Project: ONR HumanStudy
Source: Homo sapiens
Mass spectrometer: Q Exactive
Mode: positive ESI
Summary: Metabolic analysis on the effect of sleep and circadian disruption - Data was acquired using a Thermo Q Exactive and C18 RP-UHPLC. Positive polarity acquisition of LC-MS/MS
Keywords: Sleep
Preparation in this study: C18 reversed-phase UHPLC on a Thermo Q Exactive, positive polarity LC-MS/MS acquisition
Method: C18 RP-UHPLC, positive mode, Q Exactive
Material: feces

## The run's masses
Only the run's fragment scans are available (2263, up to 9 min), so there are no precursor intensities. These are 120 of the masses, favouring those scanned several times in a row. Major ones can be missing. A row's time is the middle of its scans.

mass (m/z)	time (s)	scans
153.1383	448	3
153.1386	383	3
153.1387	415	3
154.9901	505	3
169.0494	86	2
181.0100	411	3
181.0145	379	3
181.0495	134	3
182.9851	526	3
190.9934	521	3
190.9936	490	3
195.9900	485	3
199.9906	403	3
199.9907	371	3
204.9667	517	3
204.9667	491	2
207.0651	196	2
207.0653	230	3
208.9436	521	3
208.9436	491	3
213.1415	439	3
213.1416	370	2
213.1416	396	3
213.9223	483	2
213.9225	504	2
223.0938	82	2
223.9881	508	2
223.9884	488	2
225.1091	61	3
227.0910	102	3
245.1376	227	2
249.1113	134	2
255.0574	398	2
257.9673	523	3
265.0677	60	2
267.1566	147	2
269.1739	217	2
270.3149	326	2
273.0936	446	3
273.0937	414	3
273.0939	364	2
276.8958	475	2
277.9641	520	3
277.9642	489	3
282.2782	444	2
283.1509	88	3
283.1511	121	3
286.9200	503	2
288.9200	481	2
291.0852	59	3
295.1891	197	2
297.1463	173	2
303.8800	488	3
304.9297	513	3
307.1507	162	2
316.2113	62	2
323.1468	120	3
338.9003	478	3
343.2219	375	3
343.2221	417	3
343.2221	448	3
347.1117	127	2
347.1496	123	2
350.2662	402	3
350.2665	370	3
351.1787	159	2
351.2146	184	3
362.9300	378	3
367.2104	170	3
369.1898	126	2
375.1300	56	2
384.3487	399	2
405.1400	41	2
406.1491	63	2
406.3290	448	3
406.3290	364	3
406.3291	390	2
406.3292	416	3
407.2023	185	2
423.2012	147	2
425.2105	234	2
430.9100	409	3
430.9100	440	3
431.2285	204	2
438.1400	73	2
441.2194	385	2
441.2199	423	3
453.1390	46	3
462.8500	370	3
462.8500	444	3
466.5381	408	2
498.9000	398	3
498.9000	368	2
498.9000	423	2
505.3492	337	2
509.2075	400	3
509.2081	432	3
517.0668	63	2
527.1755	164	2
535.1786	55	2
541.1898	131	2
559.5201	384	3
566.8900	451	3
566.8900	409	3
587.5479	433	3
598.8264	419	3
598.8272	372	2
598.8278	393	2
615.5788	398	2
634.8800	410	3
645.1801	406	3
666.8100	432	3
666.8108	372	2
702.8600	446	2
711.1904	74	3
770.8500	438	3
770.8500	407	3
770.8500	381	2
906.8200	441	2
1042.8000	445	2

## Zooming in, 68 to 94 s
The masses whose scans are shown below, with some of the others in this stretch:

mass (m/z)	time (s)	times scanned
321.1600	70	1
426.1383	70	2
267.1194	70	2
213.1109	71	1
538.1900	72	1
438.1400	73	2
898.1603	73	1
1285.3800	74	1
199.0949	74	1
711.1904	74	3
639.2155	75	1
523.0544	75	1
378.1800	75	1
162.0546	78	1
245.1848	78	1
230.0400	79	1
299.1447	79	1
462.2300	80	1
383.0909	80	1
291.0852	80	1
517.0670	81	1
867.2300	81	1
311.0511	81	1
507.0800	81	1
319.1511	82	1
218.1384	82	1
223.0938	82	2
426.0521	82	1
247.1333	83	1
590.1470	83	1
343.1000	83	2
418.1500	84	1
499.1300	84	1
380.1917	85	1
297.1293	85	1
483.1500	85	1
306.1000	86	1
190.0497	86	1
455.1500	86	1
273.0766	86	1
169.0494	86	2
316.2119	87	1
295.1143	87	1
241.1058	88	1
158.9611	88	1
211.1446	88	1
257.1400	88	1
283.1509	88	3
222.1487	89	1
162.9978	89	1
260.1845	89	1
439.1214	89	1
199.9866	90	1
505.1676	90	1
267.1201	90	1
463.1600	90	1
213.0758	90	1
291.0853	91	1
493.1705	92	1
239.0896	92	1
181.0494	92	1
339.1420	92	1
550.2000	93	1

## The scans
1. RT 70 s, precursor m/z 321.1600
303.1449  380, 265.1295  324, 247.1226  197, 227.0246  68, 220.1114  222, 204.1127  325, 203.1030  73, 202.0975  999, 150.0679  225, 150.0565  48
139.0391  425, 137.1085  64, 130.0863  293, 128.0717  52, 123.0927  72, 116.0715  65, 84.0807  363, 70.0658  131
Fragments with one fitting formula: 116.0715 C5H10NO2+, 84.0807 C5H10N+, 70.0658 C4H8N+.

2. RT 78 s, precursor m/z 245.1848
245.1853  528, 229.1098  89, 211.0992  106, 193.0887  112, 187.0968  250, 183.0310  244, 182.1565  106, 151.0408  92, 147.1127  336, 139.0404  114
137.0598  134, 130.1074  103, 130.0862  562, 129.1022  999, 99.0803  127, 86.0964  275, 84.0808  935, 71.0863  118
Tentatively 6-amino-2-(hexanoylamino)hexanoic acid, CCCCCC(=O)NC(CCCCN)C(=O)O (C12H24N2O3, [M+H]+). Confidence 0.59. Class: Carboxylic acids and derivatives.
Possible structures for C12H24N2O3 [M+H]+ (probability):
6-amino-2-(hexanoylamino)hexanoic acid, CCCCCC(=O)NC(CCCCN)C(=O)O: 0.59
2-amino-6-(hexanoylamino)hexanoic acid, CCCCCC(=O)NCCCCC(N)C(=O)O: 0.05
something else: 0.36
Peak formulas, by exact mass:
71.0863 C5H11+
84.0808 C5H10N+
86.0964 C5H12N+
99.0803 C6H11O+
129.1022 C6H13N2O+
130.0862 C6H12NO2+
147.1127 C6H15N2O2+
245.1853 precursor

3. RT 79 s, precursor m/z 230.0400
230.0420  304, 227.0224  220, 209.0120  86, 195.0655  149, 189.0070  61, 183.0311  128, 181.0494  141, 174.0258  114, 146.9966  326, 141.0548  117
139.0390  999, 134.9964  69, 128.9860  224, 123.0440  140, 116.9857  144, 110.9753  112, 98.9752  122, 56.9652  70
Not annotated.

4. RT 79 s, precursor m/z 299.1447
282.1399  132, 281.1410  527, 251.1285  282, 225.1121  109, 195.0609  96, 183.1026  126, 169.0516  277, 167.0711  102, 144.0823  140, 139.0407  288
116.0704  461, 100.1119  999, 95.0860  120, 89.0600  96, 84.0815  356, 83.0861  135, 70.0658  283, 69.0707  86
Fragments with one fitting formula: 167.0711 C9H11O3+, 116.0704 C5H10NO2+, 95.0860 C7H11+, 89.0600 C4H9O2+, 84.0815 C5H10N+, 83.0861 C6H11+, 70.0658 C4H8N+, 69.0707 C5H9+.

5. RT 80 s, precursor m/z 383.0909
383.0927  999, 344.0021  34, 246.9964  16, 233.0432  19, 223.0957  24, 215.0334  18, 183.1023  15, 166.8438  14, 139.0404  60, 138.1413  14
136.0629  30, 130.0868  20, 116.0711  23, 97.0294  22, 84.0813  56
Fragments with one fitting formula: 130.0868 C6H12NO2+, 116.0711 C5H10NO2+, 84.0813 C5H10N+.

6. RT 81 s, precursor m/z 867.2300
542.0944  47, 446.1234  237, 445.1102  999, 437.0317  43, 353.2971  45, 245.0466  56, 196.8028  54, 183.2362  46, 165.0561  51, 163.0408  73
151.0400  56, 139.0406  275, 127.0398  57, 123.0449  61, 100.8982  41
Best ion formula, uncertain: C40H44NaO20+. This scan alone may not settle the call. Confidence 0.83.
Peak formulas, by exact mass:
123.0449 C7H7O2+
127.0398 C6H7O3+

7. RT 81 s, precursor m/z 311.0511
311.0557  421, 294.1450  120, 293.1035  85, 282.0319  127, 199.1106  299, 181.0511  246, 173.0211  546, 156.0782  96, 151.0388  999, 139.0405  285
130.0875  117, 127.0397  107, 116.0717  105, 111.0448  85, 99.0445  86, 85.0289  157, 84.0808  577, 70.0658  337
Fragments with one fitting formula: 127.0397 C6H7O3+, 111.0448 C6H7O2+, 99.0445 C5H7O2+, 85.0289 C4H5O2+, 84.0808 C5H10N+, 70.0658 C4H8N+. Formula candidates: C13H15N2O3S2+, score 0.33.

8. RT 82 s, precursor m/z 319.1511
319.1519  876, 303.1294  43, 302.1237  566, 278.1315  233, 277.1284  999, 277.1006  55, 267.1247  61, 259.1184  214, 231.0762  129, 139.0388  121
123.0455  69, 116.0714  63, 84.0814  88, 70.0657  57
Best ion formula, uncertain: C14H19N6O3+. Confidence 0.77.
Peak formulas, by exact mass:
70.0657 C4H8N+
84.0814 C5H10N+
116.0714 C5H10NO2+
139.0388 C7H7O3+
231.0762 C12H11N2O3+
259.1184 C13H15N4O2+
277.1284 C13H17N4O3+
302.1237 C14H16N5O3+
319.1519 precursor

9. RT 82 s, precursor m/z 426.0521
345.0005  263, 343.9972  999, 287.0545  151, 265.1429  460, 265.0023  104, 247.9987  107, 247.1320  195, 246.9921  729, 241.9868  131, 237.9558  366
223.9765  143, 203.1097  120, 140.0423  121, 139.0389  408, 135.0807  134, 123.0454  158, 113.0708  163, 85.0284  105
Fragments with one fitting formula: 135.0807 C9H11O+, 113.0708 C5H9N2O+, 85.0284 C4H5O2+.

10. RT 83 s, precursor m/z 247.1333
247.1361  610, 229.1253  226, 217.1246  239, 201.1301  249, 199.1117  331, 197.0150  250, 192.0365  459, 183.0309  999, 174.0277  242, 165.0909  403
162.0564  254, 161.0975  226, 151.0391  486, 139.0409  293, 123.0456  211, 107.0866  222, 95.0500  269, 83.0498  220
Fragments with one fitting formula: 95.0500 C6H7O+, 83.0498 C5H7O+.

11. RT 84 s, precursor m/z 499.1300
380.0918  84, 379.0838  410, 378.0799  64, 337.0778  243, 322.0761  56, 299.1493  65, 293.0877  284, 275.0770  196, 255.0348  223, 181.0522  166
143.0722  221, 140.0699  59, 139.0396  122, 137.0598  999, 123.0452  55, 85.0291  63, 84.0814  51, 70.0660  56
Precursor loses C6H10O5 to 337.0778. Fragments with one fitting formula: 139.0396 C7H7O3+, 85.0291 C4H5O2+, 84.0814 C5H10N+, 70.0660 C4H8N+.

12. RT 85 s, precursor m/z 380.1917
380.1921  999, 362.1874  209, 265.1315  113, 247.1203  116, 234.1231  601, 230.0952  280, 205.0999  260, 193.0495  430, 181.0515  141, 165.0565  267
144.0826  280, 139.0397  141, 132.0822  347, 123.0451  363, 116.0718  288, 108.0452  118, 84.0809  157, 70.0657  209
Fragments with one fitting formula: 139.0397 C7H7O3+, 108.0452 C6H6NO+, 84.0809 C5H10N+, 70.0657 C4H8N+.

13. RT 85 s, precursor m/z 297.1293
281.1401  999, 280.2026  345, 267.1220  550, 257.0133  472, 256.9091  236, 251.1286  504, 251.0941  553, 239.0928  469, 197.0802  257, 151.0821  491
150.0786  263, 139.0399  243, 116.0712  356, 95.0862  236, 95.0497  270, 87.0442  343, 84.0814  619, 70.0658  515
Fragments with one fitting formula: 116.0712 C5H10NO2+, 95.0862 C7H11+, 95.0497 C6H7O+, 87.0442 C4H7O2+, 84.0814 C5H10N+, 70.0658 C4H8N+.

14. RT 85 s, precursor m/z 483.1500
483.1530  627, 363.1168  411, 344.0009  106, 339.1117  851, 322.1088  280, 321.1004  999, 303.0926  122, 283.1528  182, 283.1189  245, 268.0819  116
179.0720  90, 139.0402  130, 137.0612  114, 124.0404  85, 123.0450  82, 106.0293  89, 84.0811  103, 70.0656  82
Fragments with one fitting formula: 84.0811 C5H10N+, 70.0656 C4H8N+.

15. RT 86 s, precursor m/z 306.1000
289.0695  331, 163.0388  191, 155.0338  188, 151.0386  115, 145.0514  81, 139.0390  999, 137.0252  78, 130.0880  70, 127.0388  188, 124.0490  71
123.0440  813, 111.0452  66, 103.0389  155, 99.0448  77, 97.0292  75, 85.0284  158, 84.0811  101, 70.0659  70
Fragments with one fitting formula: 103.0389 C4H7O3+, 99.0448 C5H7O2+, 97.0292 C5H5O2+, 85.0284 C4H5O2+, 84.0811 C5H10N+, 70.0659 C4H8N+.

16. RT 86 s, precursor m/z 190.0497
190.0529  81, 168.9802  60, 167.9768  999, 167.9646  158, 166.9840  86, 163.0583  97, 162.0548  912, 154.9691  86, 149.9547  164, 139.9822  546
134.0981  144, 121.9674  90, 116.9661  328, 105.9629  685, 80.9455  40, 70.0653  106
Composition C10H8NO3+; not identified further. This scan alone may not settle the call. Much of the strong signal is not assigned to this ion.

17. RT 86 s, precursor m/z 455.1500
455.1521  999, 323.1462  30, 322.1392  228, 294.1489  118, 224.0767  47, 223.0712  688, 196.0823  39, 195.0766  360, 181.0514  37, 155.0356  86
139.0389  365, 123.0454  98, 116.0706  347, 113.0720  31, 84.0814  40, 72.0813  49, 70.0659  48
Fragments with one fitting formula: 116.0706 C5H10NO2+, 84.0814 C5H10N+, 72.0813 C4H10N+, 70.0659 C4H8N+.

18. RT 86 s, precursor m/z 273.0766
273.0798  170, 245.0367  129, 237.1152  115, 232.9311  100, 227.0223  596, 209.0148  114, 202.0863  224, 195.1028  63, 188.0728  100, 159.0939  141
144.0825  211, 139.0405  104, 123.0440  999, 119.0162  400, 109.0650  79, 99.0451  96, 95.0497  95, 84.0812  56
Fragments with one fitting formula: 109.0650 C7H9O+, 95.0497 C6H7O+, 84.0812 C5H10N+.

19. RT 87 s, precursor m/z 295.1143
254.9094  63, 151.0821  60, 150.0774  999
Best ion formula, uncertain: C11H15N6O4+. Confidence 0.56.
Possible structures for C11H14N6O4 [M+H]+ (probability):
CNc1ncnc2c1ncn2C1OC(C(=O)O)C(N)C1O: 0.16
CC(O)C(NC(=O)N(C)c1ncnc2nc[nH]c12)C(=O)O: 0.04
something else: 0.80
Peak formulas, by exact mass:
150.0774 C6H8N5+

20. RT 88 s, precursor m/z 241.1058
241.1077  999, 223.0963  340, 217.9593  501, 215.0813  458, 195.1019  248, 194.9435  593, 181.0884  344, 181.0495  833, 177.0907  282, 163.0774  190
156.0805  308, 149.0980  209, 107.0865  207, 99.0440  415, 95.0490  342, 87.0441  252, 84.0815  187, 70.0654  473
Precursor loses H2O to 223.0963, CH2O2 + H2O to 177.0907, C6H10O4 to 95.0490. Fragments with one fitting formula: 87.0441 C4H7O2+, 84.0815 C5H10N+, 70.0654 C4H8N+.

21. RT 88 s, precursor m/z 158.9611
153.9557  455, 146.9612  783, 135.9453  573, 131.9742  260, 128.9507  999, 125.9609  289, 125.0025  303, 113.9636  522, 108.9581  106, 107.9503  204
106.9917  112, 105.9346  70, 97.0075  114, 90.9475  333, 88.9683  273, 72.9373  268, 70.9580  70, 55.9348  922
Reads as inorganic or metal-containing ion. Confidence 0.80.

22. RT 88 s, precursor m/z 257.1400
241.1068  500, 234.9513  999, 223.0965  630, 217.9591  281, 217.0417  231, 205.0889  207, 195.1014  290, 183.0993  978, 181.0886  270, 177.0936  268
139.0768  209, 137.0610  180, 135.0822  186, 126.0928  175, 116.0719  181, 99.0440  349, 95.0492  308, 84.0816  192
Fragments with one fitting formula: 84.0816 C5H10N+.

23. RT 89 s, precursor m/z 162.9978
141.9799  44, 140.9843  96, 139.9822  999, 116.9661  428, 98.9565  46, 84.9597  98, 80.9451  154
Reads as inorganic or metal-containing ion. Confidence 0.80.

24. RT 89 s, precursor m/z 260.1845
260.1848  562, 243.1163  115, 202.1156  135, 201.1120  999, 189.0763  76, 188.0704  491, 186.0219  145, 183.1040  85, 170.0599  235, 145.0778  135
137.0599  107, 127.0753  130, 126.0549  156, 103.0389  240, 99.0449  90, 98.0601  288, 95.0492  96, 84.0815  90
Best ion formula, uncertain: C13H26NO4+. Confidence 0.56.
Peak formulas, by exact mass:
84.0815 C5H10N+
95.0492 C6H7O+
98.0601 C5H8NO+
99.0449 C5H7O2+
103.0389 C4H7O3+
126.0549 C6H8NO2+
127.0753 C7H11O2+
137.0599 C8H9O2+
201.1120 C10H17O4+
260.1848 precursor

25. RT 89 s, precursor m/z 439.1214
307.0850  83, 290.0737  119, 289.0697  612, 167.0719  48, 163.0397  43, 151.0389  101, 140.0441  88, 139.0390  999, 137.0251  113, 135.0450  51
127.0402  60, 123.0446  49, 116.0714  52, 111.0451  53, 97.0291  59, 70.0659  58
Fragments with one fitting formula: 116.0714 C5H10NO2+, 97.0291 C5H5O2+, 70.0659 C4H8N+.

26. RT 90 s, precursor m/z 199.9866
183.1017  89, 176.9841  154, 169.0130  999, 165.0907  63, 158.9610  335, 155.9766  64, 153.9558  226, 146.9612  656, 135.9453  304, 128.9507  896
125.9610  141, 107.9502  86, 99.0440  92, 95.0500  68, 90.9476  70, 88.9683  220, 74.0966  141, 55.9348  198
Reads as metal adduct ion. Confidence 0.62.

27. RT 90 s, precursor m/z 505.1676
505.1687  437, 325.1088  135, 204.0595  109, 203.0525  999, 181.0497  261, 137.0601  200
Tentatively Hovetrichoside A, COc1cc(C(CO)C(OC2OC(CO)C(O)C(O)C2O)c2ccc(O)c(OC)c2)ccc1O or a related isomer (C23H30O11, [M+Na]+). Confidence 0.61. Class: Stilbenes.
Peak formulas, by exact mass:
137.0601 C8H9O2+
181.0497 C9H9O4+
203.0525 C6H12NaO6+
325.1088 C10H22NaO10+
505.1687 precursor

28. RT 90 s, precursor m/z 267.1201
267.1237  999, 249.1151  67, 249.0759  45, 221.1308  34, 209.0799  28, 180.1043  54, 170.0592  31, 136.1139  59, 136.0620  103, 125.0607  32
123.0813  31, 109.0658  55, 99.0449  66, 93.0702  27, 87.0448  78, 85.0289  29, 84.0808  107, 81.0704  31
Fragments with one fitting formula: 125.0607 C7H9O2+, 123.0813 C8H11O+, 99.0449 C5H7O2+, 93.0702 C7H9+, 87.0448 C4H7O2+, 85.0289 C4H5O2+, 84.0808 C5H10N+, 81.0704 C6H9+.

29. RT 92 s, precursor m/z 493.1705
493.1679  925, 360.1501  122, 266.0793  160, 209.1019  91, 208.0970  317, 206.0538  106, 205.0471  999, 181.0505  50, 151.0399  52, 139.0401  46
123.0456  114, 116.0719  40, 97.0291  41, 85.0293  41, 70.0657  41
Best ion formula, uncertain: C22H30NaO11+. This scan alone may not settle the call. Confidence 0.51.
Peak formulas, by exact mass:
85.0293 C4H5O2+
97.0291 C5H5O2+
151.0399 C8H7O3+
181.0505 C9H9O4+
205.0471 C9H10NaO4+
206.0538 C9H11NaO4+•
266.0793 C13H14O6+•
493.1679 precursor

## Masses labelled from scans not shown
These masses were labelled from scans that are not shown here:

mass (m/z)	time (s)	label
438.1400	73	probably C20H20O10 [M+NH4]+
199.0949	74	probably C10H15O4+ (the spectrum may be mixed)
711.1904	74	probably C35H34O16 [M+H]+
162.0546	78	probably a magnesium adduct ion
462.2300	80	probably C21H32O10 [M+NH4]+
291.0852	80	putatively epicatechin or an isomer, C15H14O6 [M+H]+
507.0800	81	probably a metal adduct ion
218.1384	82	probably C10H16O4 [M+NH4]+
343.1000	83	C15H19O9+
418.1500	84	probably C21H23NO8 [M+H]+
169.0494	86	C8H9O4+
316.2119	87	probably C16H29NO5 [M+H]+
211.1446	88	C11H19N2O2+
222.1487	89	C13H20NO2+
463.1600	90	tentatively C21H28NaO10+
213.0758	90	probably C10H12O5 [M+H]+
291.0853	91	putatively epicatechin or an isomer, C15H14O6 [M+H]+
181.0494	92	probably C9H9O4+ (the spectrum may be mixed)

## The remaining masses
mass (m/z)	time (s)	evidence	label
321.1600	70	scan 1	not assigned
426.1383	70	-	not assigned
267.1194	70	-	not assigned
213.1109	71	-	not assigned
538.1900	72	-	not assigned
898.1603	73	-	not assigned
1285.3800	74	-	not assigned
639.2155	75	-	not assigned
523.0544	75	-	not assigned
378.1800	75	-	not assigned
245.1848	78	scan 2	tentatively 6-amino-2-(hexanoylamino)hexanoic acid, C12H24N2O3 [M+H]+
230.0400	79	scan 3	not assigned
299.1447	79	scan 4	not assigned
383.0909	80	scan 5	not assigned
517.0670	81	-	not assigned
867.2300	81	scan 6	tentatively C40H44NaO20+
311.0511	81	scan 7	not assigned
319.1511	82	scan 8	tentatively C14H19N6O3+
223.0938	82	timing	probably [M+Na]+ of the molecule that gives 218.1384 (C10H16O4)
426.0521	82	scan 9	not assigned
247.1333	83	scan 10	not assigned
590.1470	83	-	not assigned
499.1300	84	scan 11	not assigned
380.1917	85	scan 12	not assigned
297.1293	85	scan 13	not assigned
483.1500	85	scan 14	not assigned
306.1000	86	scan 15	not assigned
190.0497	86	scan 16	probably C10H8NO3+ (the spectrum may be mixed)
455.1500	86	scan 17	not assigned
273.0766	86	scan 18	not assigned
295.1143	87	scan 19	tentatively C11H15N6O4+
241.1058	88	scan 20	not assigned
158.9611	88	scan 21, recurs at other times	probably an inorganic or metal-containing ion (perhaps background, or a peak's tail)
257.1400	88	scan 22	not assigned
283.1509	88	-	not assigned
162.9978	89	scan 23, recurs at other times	probably an inorganic or metal-containing ion (perhaps background, or a peak's tail)
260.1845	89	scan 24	tentatively C13H26NO4+
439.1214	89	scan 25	not assigned
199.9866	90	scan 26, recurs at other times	probably a metal adduct ion (perhaps background, or a peak's tail)
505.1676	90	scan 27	tentatively Hovetrichoside A or an isomer, C23H30O11 [M+Na]+
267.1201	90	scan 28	not assigned
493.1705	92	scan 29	tentatively C22H30NaO11+
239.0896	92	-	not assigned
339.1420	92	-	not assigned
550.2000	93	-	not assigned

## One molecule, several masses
- At 82 s, 2 masses probably come from one molecule, C10H16O4: 218.1384 [M+NH4]+ and 223.0938 [M+Na]+.